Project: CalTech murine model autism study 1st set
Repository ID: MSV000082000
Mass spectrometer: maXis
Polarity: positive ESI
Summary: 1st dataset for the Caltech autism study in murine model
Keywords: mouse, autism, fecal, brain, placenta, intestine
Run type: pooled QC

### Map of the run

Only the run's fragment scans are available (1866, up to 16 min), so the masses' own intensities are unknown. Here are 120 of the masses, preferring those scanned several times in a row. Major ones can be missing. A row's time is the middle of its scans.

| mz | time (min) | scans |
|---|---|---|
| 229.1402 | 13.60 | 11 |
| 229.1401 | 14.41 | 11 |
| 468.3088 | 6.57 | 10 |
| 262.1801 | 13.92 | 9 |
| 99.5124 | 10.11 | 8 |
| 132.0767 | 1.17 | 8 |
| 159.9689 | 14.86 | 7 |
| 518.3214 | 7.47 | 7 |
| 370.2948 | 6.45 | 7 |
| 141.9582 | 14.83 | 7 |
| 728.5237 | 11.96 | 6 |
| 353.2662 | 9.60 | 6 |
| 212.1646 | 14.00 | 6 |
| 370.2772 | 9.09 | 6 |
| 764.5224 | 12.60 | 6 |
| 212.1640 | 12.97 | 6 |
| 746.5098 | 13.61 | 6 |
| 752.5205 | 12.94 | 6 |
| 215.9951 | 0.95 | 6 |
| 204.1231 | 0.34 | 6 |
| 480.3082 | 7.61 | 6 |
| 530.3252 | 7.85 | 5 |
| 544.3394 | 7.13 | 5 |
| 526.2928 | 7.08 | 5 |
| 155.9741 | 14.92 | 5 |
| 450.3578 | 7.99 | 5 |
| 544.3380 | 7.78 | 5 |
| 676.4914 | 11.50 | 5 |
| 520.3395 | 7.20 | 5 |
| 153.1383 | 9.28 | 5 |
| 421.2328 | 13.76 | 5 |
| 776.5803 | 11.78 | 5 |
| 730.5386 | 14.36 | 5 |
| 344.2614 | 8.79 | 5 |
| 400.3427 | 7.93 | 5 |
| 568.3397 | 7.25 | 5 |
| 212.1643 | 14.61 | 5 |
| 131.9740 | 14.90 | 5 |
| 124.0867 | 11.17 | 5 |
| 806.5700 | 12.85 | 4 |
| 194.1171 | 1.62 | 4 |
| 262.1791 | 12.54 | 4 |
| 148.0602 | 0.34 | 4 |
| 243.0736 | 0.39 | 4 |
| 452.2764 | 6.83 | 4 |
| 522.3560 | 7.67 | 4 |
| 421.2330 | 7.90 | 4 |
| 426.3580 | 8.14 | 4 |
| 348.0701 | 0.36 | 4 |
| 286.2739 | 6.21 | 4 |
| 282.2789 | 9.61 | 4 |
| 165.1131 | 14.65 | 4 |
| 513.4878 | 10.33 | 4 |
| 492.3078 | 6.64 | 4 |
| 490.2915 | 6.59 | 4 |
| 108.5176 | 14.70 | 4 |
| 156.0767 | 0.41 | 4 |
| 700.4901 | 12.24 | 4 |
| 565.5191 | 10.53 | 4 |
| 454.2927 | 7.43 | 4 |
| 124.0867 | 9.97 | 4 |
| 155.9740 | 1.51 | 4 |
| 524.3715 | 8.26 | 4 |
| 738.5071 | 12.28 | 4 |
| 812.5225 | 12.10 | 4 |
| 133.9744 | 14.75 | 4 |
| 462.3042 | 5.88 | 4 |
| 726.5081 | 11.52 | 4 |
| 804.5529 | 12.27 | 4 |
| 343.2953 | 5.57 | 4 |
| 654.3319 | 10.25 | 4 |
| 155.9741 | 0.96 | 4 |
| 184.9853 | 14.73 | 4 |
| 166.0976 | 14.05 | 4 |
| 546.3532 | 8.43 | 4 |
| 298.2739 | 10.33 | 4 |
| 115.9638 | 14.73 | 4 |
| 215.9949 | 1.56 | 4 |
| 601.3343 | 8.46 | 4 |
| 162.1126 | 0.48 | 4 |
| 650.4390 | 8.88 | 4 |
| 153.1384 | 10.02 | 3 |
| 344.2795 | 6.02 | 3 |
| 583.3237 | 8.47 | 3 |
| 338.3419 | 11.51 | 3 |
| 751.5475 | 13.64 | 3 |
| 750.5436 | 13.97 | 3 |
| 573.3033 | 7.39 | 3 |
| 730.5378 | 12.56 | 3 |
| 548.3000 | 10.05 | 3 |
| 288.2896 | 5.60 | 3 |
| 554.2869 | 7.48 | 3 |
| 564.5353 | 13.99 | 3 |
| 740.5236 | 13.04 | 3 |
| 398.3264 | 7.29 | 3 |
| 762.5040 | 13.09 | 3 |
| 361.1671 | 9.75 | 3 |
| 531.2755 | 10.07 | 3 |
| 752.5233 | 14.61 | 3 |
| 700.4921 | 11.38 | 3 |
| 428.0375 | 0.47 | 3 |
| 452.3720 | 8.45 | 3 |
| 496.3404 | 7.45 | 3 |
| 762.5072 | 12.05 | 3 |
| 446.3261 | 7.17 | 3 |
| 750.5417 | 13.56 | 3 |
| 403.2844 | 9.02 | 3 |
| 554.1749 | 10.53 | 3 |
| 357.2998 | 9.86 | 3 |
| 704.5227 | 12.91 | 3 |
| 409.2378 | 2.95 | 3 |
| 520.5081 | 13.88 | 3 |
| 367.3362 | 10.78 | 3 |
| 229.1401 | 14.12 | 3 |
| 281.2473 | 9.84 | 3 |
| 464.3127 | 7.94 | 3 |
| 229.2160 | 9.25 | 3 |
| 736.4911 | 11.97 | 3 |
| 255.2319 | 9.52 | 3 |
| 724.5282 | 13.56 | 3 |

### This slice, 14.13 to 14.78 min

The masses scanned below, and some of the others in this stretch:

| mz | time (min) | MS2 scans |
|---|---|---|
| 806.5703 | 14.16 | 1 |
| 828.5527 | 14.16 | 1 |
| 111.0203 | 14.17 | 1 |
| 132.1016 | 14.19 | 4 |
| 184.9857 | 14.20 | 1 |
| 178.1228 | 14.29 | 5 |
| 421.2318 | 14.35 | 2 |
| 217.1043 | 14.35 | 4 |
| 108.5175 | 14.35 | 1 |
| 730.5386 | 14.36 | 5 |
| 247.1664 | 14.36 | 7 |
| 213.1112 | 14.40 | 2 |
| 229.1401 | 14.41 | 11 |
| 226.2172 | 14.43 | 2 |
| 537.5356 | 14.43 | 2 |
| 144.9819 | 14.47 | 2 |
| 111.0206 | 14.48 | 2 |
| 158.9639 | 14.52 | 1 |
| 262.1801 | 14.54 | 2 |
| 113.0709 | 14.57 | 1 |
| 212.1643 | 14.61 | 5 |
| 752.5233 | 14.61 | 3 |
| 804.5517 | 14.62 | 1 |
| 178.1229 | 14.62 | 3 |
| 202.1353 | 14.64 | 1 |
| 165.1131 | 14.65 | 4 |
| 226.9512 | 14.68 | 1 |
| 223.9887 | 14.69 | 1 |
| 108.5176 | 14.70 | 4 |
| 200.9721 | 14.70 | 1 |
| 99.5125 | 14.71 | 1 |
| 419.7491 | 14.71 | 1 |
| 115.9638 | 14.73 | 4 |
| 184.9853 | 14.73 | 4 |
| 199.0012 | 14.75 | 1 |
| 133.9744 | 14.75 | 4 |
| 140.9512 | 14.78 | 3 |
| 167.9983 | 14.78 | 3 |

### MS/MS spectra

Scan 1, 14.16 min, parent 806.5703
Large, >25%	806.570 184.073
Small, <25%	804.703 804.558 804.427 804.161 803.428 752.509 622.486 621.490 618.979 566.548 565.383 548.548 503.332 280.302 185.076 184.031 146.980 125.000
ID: Fragments are those of a phosphatidylcholine. Mass fits PC 38:6, C46H80NO8P, as [M+H]+.
Peaks: 125.000 = C2H6O4P+; 184.073 = C5H15NO4P+; 806.570 = C46H81NO8P+ (precursor)

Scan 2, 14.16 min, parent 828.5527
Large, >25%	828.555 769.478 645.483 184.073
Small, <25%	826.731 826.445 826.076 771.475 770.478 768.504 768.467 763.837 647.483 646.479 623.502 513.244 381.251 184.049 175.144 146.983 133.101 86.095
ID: Appears at about the same time as scan 1, and together they fit one molecule, C46H80NO8P, as [M+H]+ there and [M+Na]+ here. So this ion is probably C46H80NNaO8P+.
Peaks: 133.101 = C10H13+; 146.983 = C2H5NaO4P+; 381.251 = C20H39NaO3P+; 769.478 = C43H71NaO8P+; 770.478 = C42H70NNaO8P+; 828.555 = C46H80NNaO8P+ (precursor)

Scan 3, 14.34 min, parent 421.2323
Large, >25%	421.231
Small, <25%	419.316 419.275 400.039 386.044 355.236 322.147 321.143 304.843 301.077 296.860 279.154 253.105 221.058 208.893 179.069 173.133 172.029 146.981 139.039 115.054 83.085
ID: Tentatively Tri(butoxyethyl)phosphate, CCCCOCCOP(=O)(OCCOCCCC)OCCOCCCC (C18H39O7P, [M+Na]+).

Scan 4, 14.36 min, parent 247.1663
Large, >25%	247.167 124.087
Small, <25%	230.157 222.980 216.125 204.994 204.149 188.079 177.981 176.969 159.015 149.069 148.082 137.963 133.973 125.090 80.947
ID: Best ion formula, uncertain: C12H19N6+. A better scan would help confirm this. (p = 0.90).
Peaks: 124.087 = C6H10N3+; 247.167 = C12H19N6+ (precursor)

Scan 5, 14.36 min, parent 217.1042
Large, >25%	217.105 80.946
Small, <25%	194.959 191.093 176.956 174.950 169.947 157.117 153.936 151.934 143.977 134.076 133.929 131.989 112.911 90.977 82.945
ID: Likely inorganic or metal-containing ion. A better scan would help confirm this. (p = 0.78)

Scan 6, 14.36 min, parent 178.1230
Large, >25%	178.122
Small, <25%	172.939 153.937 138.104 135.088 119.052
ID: Ion formula C11H16NO+; adduct and structure open. A better scan would help confirm this.

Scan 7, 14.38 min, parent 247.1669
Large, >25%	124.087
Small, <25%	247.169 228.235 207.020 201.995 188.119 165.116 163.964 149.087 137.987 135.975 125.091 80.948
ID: Ion formula C12H19N6+; adduct and structure open. A better scan would help confirm this. (p = 0.93).
Peaks: 124.087 = C6H10N3+; 188.119 = C11H14N3+; 247.169 = C12H19N6+ (precursor)

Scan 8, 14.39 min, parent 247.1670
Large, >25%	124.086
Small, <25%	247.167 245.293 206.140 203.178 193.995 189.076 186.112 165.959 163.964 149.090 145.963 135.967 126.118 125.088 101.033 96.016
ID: Best ion formula, uncertain: C12H19N6+. A better scan would help confirm this. (p = 0.90).
Peaks: 124.086 = C6H10N3+; 206.140 = C10H16N5+; 247.167 = C12H19N6+ (precursor)

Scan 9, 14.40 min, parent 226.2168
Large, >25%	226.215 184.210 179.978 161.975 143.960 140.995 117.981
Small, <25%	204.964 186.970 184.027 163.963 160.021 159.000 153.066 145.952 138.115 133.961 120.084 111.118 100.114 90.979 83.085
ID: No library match. No formula scored well.

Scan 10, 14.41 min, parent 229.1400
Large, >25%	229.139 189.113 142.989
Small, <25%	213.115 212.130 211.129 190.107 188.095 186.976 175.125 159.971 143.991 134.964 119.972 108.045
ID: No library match. No formula scored well. Losses from the precursor: H2O to 211.129.

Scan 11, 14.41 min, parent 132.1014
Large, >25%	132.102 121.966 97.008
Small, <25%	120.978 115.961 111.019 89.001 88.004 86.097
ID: Likely formula C6H13NO2 ([M+H]+, ion C6H14NO2+). Much of the strong signal is not assigned to this ion.

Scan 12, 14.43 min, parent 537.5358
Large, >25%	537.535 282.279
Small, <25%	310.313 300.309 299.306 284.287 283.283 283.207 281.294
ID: [M+H]+ of C34H68N2O2; a weak lead is N-[2-(hexadecanoylamino)ethyl]hexadecanamide, CCCCCCCCCCCCCCCC(=O)NCCNC(=O)CCCCCCCCCCCCCCC or something close to it. (p = 0.68).
Peaks: 281.294 = C18H37N2+; 282.279 = C18H36NO+; 299.306 = C18H39N2O+; 537.535 = C34H69N2O2+ (precursor)

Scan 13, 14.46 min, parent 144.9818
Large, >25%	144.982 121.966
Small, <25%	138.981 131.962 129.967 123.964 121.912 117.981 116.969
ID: Likely inorganic or metal-containing ion. (p = 0.80)

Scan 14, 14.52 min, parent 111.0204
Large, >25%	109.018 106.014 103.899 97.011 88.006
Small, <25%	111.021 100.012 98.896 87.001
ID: Best ion formula, uncertain: C2H8O3P+. A better scan would help confirm this. Much of the strong signal is not assigned to this ion.

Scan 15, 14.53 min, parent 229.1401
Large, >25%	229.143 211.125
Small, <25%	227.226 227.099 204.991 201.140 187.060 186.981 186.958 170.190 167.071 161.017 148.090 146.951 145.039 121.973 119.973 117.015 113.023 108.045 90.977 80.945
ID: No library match. No formula scored well.

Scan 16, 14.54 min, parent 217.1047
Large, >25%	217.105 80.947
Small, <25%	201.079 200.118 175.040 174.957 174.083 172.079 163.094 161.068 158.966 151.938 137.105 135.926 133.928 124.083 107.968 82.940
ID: Likely inorganic or metal-containing ion. A better scan would help confirm this. (p = 0.78)

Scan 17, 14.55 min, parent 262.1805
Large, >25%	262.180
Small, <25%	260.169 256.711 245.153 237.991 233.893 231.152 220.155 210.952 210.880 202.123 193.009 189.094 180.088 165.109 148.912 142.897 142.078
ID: Best ion formula, uncertain: C16H24NO2+. A better scan would help confirm this.

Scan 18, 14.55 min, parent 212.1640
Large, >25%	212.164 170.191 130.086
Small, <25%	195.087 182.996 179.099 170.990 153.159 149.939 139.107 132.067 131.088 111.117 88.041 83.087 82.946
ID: Ion formula C12H22NO2+; adduct and structure open. A better scan would help confirm this. (p = 0.96).
Ranked candidates for C12H21NO2 [M+H]+: 1-cyclohexylpiperidine-2-carboxylic acid, O=C(O)C1CCCCN1C1CCCCC1 (22%); 1-(cyclohexylamino)cyclopentane-1-carboxylic acid, O=C(O)C1(NC2CCCCC2)CCCC1 (18%); cyclohexyl piperidine-2-carboxylate, O=C(OC1CCCCC1)C1CCCCN1 (4%); something else (56%)
Peaks: 130.086 = C6H12NO2+; 212.164 = C12H22NO2+ (precursor)

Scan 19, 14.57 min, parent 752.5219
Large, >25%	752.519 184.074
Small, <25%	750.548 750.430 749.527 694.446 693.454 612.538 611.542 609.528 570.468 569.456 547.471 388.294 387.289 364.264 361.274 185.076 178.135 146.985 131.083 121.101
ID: Ion formula C40H76NNaO8P+; adduct and structure open. This ion alone may not settle the call. (p = 0.97).
Peaks: 121.101 = C9H13+; 146.985 = C4H4O4P+; 361.274 = C23H37O3+; 364.264 = C25H34NO+; 388.294 = C19H44NNaO3P+; 694.446 = C36H66NNaO8P+; 752.519 = C40H76NNaO8P+ (precursor)

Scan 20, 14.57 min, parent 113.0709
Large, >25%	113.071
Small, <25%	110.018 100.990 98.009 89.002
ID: Best ion formula, uncertain: C5H9N2O+.

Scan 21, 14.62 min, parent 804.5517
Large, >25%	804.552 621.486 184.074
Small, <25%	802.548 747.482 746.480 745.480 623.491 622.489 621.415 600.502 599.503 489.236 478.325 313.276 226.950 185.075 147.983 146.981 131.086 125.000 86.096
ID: Ion formula C44H80NNaO8P+; adduct and structure open. (p = 0.98).
Peaks: 86.096 = C5H12N+; 146.981 = C2H5NaO4P+; 489.236 = C25H39NaO6P+; 745.480 = C41H71NaO8P+; 746.480 = C41H72NaO8P+•

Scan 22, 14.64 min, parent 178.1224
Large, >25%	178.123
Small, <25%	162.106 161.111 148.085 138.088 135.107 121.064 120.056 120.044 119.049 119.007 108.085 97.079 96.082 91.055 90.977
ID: Ion formula C11H16NO+; adduct and structure open. (p = 0.99).
Peaks: 91.055 = C7H7+; 96.082 = C6H10N+; 119.049 = C8H7O+; 120.044 = C7H6NO+; 121.064 = C8H9O+; 178.123 = C11H16NO+ (precursor)

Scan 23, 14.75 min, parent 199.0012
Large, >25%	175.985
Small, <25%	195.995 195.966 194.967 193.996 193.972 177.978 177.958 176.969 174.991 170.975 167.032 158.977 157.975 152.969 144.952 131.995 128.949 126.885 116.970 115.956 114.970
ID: Likely inorganic or metal-containing ion. A better scan would help confirm this. (p = 0.78)

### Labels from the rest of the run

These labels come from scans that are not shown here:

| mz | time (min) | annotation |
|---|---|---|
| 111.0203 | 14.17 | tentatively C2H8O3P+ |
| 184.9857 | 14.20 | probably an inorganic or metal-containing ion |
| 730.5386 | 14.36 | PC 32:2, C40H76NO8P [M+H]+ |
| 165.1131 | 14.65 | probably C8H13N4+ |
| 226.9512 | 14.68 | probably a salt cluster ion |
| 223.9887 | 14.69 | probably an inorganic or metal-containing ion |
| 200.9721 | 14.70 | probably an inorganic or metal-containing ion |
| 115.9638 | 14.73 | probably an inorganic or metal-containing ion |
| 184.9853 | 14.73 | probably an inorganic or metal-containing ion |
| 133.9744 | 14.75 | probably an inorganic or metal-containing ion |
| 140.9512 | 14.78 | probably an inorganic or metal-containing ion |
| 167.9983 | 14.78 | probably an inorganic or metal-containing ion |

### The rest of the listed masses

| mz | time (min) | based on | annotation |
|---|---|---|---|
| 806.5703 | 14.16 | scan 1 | PC 38:6, C46H80NO8P [M+H]+ |
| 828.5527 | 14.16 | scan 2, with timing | probably [M+Na]+ of the molecule that gives 806.5703 (PC 38:6) |
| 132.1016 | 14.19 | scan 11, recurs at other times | probably C6H13NO2 [M+H]+ (the spectrum may be mixed) (perhaps background, or a peak's tail) |
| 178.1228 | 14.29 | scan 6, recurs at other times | probably C11H16NO+ (perhaps background, or a peak's tail) |
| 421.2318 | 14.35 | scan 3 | tentatively Tri(butoxyethyl)phosphate, C18H39O7P [M+Na]+, usually a lab contaminant |
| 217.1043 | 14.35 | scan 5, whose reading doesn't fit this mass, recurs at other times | unknown (perhaps background, or a peak's tail) |
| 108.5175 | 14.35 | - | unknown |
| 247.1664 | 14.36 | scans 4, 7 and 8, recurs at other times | tentatively C12H19N6+ (perhaps background, or a peak's tail) |
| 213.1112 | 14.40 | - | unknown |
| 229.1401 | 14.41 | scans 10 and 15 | unknown |
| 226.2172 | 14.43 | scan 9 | unknown |
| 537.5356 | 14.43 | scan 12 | tentatively N-[2-(hexadecanoylamino)ethyl]hexadecanamide or an isomer, C34H68N2O2 [M+H]+, usually a lab contaminant |
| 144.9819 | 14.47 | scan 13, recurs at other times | probably an inorganic or metal-containing ion (perhaps background, or a peak's tail) |
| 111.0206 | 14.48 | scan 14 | tentatively C2H8O3P+ (the spectrum may be mixed) |
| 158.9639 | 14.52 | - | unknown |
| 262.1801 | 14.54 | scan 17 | tentatively C16H24NO2+ |
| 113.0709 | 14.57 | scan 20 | tentatively C5H9N2O+ |
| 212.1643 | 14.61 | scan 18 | probably C12H22NO2+ |
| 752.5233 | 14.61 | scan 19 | probably C40H76NNaO8P+ |
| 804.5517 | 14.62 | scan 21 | C44H80NNaO8P+ |
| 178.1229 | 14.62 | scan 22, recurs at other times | C11H16NO+ (perhaps background, or a peak's tail) |
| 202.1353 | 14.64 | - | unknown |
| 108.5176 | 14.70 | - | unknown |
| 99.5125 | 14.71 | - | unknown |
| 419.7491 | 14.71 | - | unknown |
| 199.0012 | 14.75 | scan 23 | probably an inorganic or metal-containing ion |

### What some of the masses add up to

- At 14.16 min, 2 masses probably come from one molecule, PC 38:6 (C46H80NO8P): 806.5703 [M+H]+ and 828.5527 [M+Na]+.